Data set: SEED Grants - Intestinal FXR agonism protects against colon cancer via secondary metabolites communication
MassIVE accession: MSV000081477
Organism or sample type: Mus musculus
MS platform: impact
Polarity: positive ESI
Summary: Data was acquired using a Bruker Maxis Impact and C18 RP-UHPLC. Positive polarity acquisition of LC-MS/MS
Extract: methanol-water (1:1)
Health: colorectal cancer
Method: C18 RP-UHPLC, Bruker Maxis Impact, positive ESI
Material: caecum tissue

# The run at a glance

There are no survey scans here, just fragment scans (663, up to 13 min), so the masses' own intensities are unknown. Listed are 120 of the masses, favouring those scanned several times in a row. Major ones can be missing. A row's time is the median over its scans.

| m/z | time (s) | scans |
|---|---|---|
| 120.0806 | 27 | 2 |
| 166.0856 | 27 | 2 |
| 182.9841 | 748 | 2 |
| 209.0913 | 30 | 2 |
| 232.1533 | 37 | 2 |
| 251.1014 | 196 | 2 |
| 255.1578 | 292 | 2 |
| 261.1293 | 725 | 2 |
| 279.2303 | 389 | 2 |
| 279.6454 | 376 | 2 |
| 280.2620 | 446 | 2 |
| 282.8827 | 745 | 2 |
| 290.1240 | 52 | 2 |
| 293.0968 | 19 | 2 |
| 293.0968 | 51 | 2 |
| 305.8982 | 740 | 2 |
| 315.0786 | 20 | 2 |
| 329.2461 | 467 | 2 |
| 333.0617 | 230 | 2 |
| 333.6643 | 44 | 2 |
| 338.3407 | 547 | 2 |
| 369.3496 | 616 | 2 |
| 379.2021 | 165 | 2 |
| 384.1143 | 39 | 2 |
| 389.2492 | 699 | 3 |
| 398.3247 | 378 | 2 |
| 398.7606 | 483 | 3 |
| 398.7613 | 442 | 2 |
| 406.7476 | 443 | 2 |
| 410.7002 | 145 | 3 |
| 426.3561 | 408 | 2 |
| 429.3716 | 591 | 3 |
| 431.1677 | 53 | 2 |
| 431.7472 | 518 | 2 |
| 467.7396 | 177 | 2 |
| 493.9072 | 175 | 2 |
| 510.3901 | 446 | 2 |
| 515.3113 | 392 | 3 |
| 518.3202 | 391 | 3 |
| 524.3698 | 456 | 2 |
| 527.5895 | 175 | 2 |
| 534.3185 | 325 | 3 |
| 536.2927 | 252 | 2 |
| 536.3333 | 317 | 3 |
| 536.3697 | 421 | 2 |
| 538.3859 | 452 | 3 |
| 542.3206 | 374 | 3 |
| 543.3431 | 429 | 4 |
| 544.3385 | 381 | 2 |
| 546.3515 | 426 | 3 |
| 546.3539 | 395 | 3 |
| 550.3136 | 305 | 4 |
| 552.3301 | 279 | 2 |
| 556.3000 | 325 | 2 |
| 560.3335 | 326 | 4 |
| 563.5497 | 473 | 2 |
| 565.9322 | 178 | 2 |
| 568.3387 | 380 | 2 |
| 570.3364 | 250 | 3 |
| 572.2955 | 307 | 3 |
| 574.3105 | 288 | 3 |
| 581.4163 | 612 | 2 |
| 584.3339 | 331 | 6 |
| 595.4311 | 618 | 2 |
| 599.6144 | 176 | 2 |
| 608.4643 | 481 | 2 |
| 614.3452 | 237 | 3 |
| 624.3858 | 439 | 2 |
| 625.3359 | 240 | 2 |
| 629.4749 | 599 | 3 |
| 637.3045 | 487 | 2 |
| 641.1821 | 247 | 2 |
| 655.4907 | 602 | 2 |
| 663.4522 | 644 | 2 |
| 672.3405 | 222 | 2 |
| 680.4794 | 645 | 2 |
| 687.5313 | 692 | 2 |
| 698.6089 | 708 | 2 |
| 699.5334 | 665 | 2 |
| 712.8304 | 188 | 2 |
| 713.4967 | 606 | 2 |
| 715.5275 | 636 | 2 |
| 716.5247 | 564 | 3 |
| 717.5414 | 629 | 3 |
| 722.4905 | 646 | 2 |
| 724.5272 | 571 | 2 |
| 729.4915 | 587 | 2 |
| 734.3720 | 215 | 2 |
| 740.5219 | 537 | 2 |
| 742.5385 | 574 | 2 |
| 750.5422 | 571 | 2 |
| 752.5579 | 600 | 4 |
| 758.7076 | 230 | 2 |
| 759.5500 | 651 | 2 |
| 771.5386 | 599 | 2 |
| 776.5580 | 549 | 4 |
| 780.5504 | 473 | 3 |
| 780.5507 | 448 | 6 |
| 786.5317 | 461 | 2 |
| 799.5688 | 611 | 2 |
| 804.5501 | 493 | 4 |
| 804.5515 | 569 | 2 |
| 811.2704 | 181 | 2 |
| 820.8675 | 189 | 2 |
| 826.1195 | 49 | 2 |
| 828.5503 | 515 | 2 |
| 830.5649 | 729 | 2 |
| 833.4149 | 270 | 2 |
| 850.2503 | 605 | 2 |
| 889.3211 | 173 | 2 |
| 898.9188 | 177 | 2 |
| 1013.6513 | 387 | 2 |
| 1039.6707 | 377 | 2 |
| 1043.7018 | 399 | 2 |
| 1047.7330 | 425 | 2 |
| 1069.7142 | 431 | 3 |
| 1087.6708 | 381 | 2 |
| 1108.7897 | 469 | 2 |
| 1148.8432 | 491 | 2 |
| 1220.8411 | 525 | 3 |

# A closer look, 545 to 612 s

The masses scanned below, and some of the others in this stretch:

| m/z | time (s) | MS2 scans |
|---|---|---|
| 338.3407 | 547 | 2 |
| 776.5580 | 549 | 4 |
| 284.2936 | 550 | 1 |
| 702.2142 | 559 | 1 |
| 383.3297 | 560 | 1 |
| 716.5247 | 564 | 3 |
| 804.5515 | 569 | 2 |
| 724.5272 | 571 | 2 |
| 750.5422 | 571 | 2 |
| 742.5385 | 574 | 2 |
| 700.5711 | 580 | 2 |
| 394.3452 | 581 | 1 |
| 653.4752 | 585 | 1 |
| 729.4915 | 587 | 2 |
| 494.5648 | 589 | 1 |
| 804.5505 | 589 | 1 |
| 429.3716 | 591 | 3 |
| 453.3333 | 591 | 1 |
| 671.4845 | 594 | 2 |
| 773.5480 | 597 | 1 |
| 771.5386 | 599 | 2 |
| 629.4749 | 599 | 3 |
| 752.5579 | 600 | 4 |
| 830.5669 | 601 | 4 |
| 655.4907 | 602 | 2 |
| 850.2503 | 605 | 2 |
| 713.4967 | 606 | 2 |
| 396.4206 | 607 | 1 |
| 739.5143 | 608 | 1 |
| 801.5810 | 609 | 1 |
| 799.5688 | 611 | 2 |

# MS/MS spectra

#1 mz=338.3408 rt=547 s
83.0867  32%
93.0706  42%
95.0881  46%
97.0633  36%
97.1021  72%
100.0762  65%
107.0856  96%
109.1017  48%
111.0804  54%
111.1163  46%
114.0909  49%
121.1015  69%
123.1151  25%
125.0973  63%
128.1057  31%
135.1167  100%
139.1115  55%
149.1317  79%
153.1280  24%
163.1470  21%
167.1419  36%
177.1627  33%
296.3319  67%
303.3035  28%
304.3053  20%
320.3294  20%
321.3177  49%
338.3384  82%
Tentative formulas, best first: C22H44NO+, score 0.91. Top candidate: [M+H]+ of C22H43NO. Assuming C22H44NO+: peaks explained: 320.3294 C22H42N+, 303.3035 C22H39+, 177.1627 C13H21+, 167.1419 C11H19O+, 163.1470 C12H19+, 149.1317 C11H17+, 139.1115 C9H15O+, 135.1167 C10H15+, 128.1057 C7H14NO+, 121.1015 C9H13+, 114.0909 C6H12NO+, 111.1163 C8H15+, 111.0804 C7H11O+, 109.1017 C8H13+, 107.0856 C8H11+, 100.0762 C5H10NO+. Losses from the precursor: H2O to 320.3294, H2O + NH3 to 303.3035.

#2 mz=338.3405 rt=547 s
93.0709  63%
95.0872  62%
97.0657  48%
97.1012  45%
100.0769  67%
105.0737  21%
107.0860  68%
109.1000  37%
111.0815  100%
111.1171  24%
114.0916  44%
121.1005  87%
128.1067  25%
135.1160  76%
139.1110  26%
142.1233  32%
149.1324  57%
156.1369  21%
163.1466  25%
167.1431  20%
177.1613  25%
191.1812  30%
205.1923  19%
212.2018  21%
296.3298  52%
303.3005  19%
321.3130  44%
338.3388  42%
The ion is C22H44NO+.

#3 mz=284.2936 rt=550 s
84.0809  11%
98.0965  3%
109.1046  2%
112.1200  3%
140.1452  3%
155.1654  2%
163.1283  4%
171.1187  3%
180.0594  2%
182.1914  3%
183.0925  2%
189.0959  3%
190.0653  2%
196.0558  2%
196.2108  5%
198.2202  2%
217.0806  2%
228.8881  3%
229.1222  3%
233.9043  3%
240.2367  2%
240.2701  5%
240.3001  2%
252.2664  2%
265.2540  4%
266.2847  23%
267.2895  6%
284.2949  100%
The ion is C18H38NO+.

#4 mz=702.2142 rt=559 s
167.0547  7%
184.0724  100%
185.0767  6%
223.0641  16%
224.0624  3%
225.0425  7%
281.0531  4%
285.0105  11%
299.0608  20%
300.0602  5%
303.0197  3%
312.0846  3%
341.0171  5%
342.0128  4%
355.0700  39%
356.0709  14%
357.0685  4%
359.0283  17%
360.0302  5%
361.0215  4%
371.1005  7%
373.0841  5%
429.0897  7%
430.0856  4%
Likely siloxane background ion. Estimated probability 0.95.

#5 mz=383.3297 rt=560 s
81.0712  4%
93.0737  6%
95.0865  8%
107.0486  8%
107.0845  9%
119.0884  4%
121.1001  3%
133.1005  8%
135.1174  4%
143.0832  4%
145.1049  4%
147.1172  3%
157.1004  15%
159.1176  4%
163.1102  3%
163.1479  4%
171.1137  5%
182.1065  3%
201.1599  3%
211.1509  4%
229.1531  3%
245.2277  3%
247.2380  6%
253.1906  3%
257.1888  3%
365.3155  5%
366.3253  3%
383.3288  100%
The ion is C27H43O+.

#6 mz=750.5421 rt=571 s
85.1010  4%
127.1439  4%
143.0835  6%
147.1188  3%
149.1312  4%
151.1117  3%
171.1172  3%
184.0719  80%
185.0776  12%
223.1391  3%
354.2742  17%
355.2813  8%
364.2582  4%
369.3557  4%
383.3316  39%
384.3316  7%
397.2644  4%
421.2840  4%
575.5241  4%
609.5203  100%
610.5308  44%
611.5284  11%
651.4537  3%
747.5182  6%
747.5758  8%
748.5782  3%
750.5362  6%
The ion is C43H77NO7P+. Estimated probability 0.99. Likely class: Glycerophospholipids.
Fragment ions: 750.5362 C43H77NO7P+ precursor | 610.5308 C37H73NO3P+ (loss of C6H4O4) | 383.3316 C27H43O+ | 354.2742 C17H41NO4P+

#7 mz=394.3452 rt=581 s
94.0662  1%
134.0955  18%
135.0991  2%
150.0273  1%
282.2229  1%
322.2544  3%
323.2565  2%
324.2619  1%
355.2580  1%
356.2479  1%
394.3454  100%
Likely DODPA, CC(C)(C)CC(C)(C)c1ccc(Nc2ccc(C(C)(C)CC(C)(C)C)cc2)cc1 or a close isomer (C28H43N, [M+H]+). Estimated probability 0.74. Likely class: Benzene and substituted derivatives. A better scan would help confirm this.
Fragment ions: 394.3454 C28H44N+ precursor | 134.0955 C9H12N+
Ranked candidates for C28H43N [M+H]+: DODPA, CC(C)(C)CC(C)(C)c1ccc(Nc2ccc(C(C)(C)CC(C)(C)C)cc2)cc1: 0.43 | CCCCCC(C)(C)c1ccc(Nc2ccc(C(C)(C)CCCCC)cc2)cc1: 0.09 | CCCC(C)C(C)(C)c1ccc(Nc2ccc(C(C)(C)C(C)CCC)cc2)cc1: 0.03 | none of these: 0.45

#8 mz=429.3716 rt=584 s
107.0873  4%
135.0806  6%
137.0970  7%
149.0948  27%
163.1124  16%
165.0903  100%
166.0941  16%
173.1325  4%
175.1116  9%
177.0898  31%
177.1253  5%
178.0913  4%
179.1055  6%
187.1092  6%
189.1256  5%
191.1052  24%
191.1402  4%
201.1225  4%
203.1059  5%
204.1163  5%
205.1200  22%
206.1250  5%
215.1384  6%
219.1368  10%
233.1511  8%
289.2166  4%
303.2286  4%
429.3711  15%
The ion is C29H49O2+. A better scan would help confirm this. Estimated probability 0.96.
Fragment ions: 429.3711 C29H49O2+ precursor | 289.2166 C19H29O2+ (loss of C10H20) | 219.1368 C14H19O2+ | 203.1059 C13H15O2+ | 191.1052 C12H15O2+ | 179.1055 C11H15O2+ | 177.0898 C11H13O2+ | 175.1116 C12H15O+ | 165.0903 C10H13O2+ | 149.0948 C10H13O+ | 135.0806 C9H11O+

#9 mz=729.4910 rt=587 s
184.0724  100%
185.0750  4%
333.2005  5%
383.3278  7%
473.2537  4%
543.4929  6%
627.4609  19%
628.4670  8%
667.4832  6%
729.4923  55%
Best ion formula, uncertain: C40H71N2NaO6P+. Estimated probability 0.63.
Fragment ions: 729.4923 C40H71N2NaO6P+ precursor | 473.2537 C24H39N2NaO4P+

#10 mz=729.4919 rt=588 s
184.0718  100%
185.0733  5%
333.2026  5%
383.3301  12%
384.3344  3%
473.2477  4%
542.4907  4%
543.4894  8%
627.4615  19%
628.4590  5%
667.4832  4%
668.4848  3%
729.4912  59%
Best ion formula, uncertain: C40H71N2NaO6P+. Estimated probability 0.63.
Fragment ions: 729.4912 C40H71N2NaO6P+ precursor | 383.3301 C27H43O+

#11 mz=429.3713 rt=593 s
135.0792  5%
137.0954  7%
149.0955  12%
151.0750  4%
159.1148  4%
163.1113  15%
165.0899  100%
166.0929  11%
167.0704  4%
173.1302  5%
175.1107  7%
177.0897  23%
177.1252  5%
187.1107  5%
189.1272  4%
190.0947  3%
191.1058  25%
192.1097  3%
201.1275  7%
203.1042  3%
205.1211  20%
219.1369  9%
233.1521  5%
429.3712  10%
C29H49O2+; most likely C29H48O2 as [M+H]+. No structure assigned. Estimated probability 0.72. Likely class: Prenol lipids.
Fragment ions: 429.3712 C29H49O2+ precursor | 233.1521 C15H21O2+ (loss of C14H28) | 219.1369 C14H19O2+ | 205.1211 C13H17O2+ | 201.1275 C14H17O+ | 191.1058 C12H15O2+ | 187.1107 C13H15O+ | 177.0897 C11H13O2+ | 175.1107 C12H15O+ | 165.0899 C10H13O2+ | 163.1113 C11H15O+ | 149.0955 C10H13O+ | 137.0954 C9H13O+ | 135.0792 C9H11O+

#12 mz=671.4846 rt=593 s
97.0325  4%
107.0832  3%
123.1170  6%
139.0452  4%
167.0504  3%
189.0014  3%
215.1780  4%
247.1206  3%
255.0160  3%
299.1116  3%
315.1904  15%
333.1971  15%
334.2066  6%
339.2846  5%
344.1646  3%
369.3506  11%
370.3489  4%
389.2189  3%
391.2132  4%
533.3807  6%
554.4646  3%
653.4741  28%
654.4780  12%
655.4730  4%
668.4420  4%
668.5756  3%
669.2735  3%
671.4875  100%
Best ion formula, uncertain: C39H68NaO7+. Estimated probability 0.54.
Fragment ions: 671.4875 C39H68NaO7+ precursor | 653.4741 C39H66NaO6+ (loss of H2O) | 554.4646 C35H63NaO3+• | 369.3506 C27H45+ | 339.2846 C19H40NaO3+ | 299.1116 C14H19O7+ | 215.1780 C16H23+ | 189.0014 C6H5O7+ | 123.1170 C9H15+

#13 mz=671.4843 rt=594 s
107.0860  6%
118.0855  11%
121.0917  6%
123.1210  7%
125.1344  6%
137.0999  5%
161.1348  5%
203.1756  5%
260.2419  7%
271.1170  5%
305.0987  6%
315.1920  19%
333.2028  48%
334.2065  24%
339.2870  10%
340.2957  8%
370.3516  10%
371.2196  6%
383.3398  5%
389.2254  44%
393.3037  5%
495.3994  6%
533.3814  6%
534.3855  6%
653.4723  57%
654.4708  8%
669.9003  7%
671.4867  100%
Losses from the precursor: H2O to 653.4723. Small ions: 118.0855 C5H12NO2+, 107.0860 C8H11+.

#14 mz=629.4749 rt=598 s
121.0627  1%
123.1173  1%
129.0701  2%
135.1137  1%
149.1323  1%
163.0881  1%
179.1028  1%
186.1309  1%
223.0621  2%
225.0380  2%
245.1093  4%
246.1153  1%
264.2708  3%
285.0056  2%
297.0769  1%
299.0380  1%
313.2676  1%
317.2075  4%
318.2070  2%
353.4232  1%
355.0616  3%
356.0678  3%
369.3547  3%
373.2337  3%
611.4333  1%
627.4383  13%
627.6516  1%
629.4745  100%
The ion is C37H66NaO6+. A better scan would help confirm this.

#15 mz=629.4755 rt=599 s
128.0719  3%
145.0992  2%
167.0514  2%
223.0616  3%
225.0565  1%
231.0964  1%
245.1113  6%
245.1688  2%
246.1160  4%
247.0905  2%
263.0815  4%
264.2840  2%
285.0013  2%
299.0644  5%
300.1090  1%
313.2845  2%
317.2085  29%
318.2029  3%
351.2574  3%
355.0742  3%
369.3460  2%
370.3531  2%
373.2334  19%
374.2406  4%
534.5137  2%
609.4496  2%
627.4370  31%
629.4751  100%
The ion is C37H66NaO6+. A better scan would help confirm this.

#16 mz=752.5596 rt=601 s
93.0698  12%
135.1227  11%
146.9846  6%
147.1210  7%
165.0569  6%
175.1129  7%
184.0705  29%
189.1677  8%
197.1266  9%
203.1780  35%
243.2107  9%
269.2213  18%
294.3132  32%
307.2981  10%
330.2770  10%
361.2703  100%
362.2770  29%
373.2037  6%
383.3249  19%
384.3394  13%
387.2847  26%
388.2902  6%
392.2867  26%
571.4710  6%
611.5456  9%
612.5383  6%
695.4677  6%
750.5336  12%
The ion is C43H79NO7P+.

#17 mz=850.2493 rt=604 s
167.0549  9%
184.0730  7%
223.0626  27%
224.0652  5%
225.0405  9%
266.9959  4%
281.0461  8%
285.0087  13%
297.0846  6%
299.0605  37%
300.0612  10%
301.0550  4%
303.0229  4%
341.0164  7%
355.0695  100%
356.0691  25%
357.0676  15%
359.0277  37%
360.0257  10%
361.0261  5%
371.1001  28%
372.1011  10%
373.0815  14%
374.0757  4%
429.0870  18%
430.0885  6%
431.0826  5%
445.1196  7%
Likely siloxane background ion. Estimated probability 0.95.

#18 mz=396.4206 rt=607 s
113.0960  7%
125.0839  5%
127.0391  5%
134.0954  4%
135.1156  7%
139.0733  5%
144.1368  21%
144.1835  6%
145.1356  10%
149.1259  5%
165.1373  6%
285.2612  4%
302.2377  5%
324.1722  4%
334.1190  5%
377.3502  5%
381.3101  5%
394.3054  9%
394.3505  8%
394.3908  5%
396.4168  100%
Best ion formula, uncertain: C26H54NO+. A better scan would help confirm this.

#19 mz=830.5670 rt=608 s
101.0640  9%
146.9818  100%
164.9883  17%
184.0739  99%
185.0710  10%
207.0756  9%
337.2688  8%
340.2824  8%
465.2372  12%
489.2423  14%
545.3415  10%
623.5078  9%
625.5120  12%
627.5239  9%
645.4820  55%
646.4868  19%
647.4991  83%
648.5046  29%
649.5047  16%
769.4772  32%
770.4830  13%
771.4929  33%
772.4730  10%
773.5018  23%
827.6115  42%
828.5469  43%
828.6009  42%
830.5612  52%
Losses from the precursor: C3H9N to 771.4929.

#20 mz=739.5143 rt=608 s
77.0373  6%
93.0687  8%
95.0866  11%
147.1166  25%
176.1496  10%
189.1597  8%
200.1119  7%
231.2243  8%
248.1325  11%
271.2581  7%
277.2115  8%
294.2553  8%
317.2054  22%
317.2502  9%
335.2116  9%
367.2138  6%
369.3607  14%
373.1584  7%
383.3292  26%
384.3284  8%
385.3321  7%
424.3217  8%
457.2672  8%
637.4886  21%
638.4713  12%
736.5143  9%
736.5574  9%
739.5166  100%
Small ions: 147.1166 C11H15+.

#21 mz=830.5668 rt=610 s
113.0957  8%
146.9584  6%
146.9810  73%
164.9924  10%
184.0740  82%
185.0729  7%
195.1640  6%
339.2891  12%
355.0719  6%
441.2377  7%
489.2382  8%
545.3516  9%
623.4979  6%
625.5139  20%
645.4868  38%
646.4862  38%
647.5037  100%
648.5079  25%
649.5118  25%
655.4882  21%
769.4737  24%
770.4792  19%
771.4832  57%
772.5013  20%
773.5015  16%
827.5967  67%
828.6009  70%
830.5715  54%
Tentatively the lipid PC 40:8 (C48H81NO8P, [M]+).

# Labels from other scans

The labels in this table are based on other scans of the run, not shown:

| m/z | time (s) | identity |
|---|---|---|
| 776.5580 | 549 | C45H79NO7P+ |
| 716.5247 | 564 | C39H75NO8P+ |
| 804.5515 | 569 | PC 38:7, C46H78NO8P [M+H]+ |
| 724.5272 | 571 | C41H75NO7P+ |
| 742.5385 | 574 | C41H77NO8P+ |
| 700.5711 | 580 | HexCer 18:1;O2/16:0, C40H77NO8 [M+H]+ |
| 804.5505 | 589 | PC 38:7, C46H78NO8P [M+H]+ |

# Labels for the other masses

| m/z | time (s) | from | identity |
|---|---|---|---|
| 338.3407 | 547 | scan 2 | probably C22H44NO+ |
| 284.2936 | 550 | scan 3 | probably C18H38NO+ |
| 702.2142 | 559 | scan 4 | probably a siloxane background ion |
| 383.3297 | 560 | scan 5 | probably C27H43O+ |
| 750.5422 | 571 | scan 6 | C43H77NO7P+ |
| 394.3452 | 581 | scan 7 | likely DODPA or an isomer, C28H43N [M+H]+, usually a lab contaminant |
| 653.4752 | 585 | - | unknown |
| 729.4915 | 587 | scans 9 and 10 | tentatively C40H71N2NaO6P+ |
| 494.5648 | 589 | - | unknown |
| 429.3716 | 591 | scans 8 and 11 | probably C29H48O2 [M+H]+ |
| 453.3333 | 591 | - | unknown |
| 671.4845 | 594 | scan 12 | tentatively C39H68NaO7+ |
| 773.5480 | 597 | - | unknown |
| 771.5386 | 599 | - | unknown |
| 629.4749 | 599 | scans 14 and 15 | probably C37H66NaO6+ |
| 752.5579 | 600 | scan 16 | probably C43H79NO7P+ |
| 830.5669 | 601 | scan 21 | tentatively PC 40:8, C48H81NO8P [M]+ |
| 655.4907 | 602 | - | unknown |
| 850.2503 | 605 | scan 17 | probably a siloxane background ion |
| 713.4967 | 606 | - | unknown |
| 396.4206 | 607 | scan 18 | tentatively C26H54NO+ |
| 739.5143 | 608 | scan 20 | unknown |
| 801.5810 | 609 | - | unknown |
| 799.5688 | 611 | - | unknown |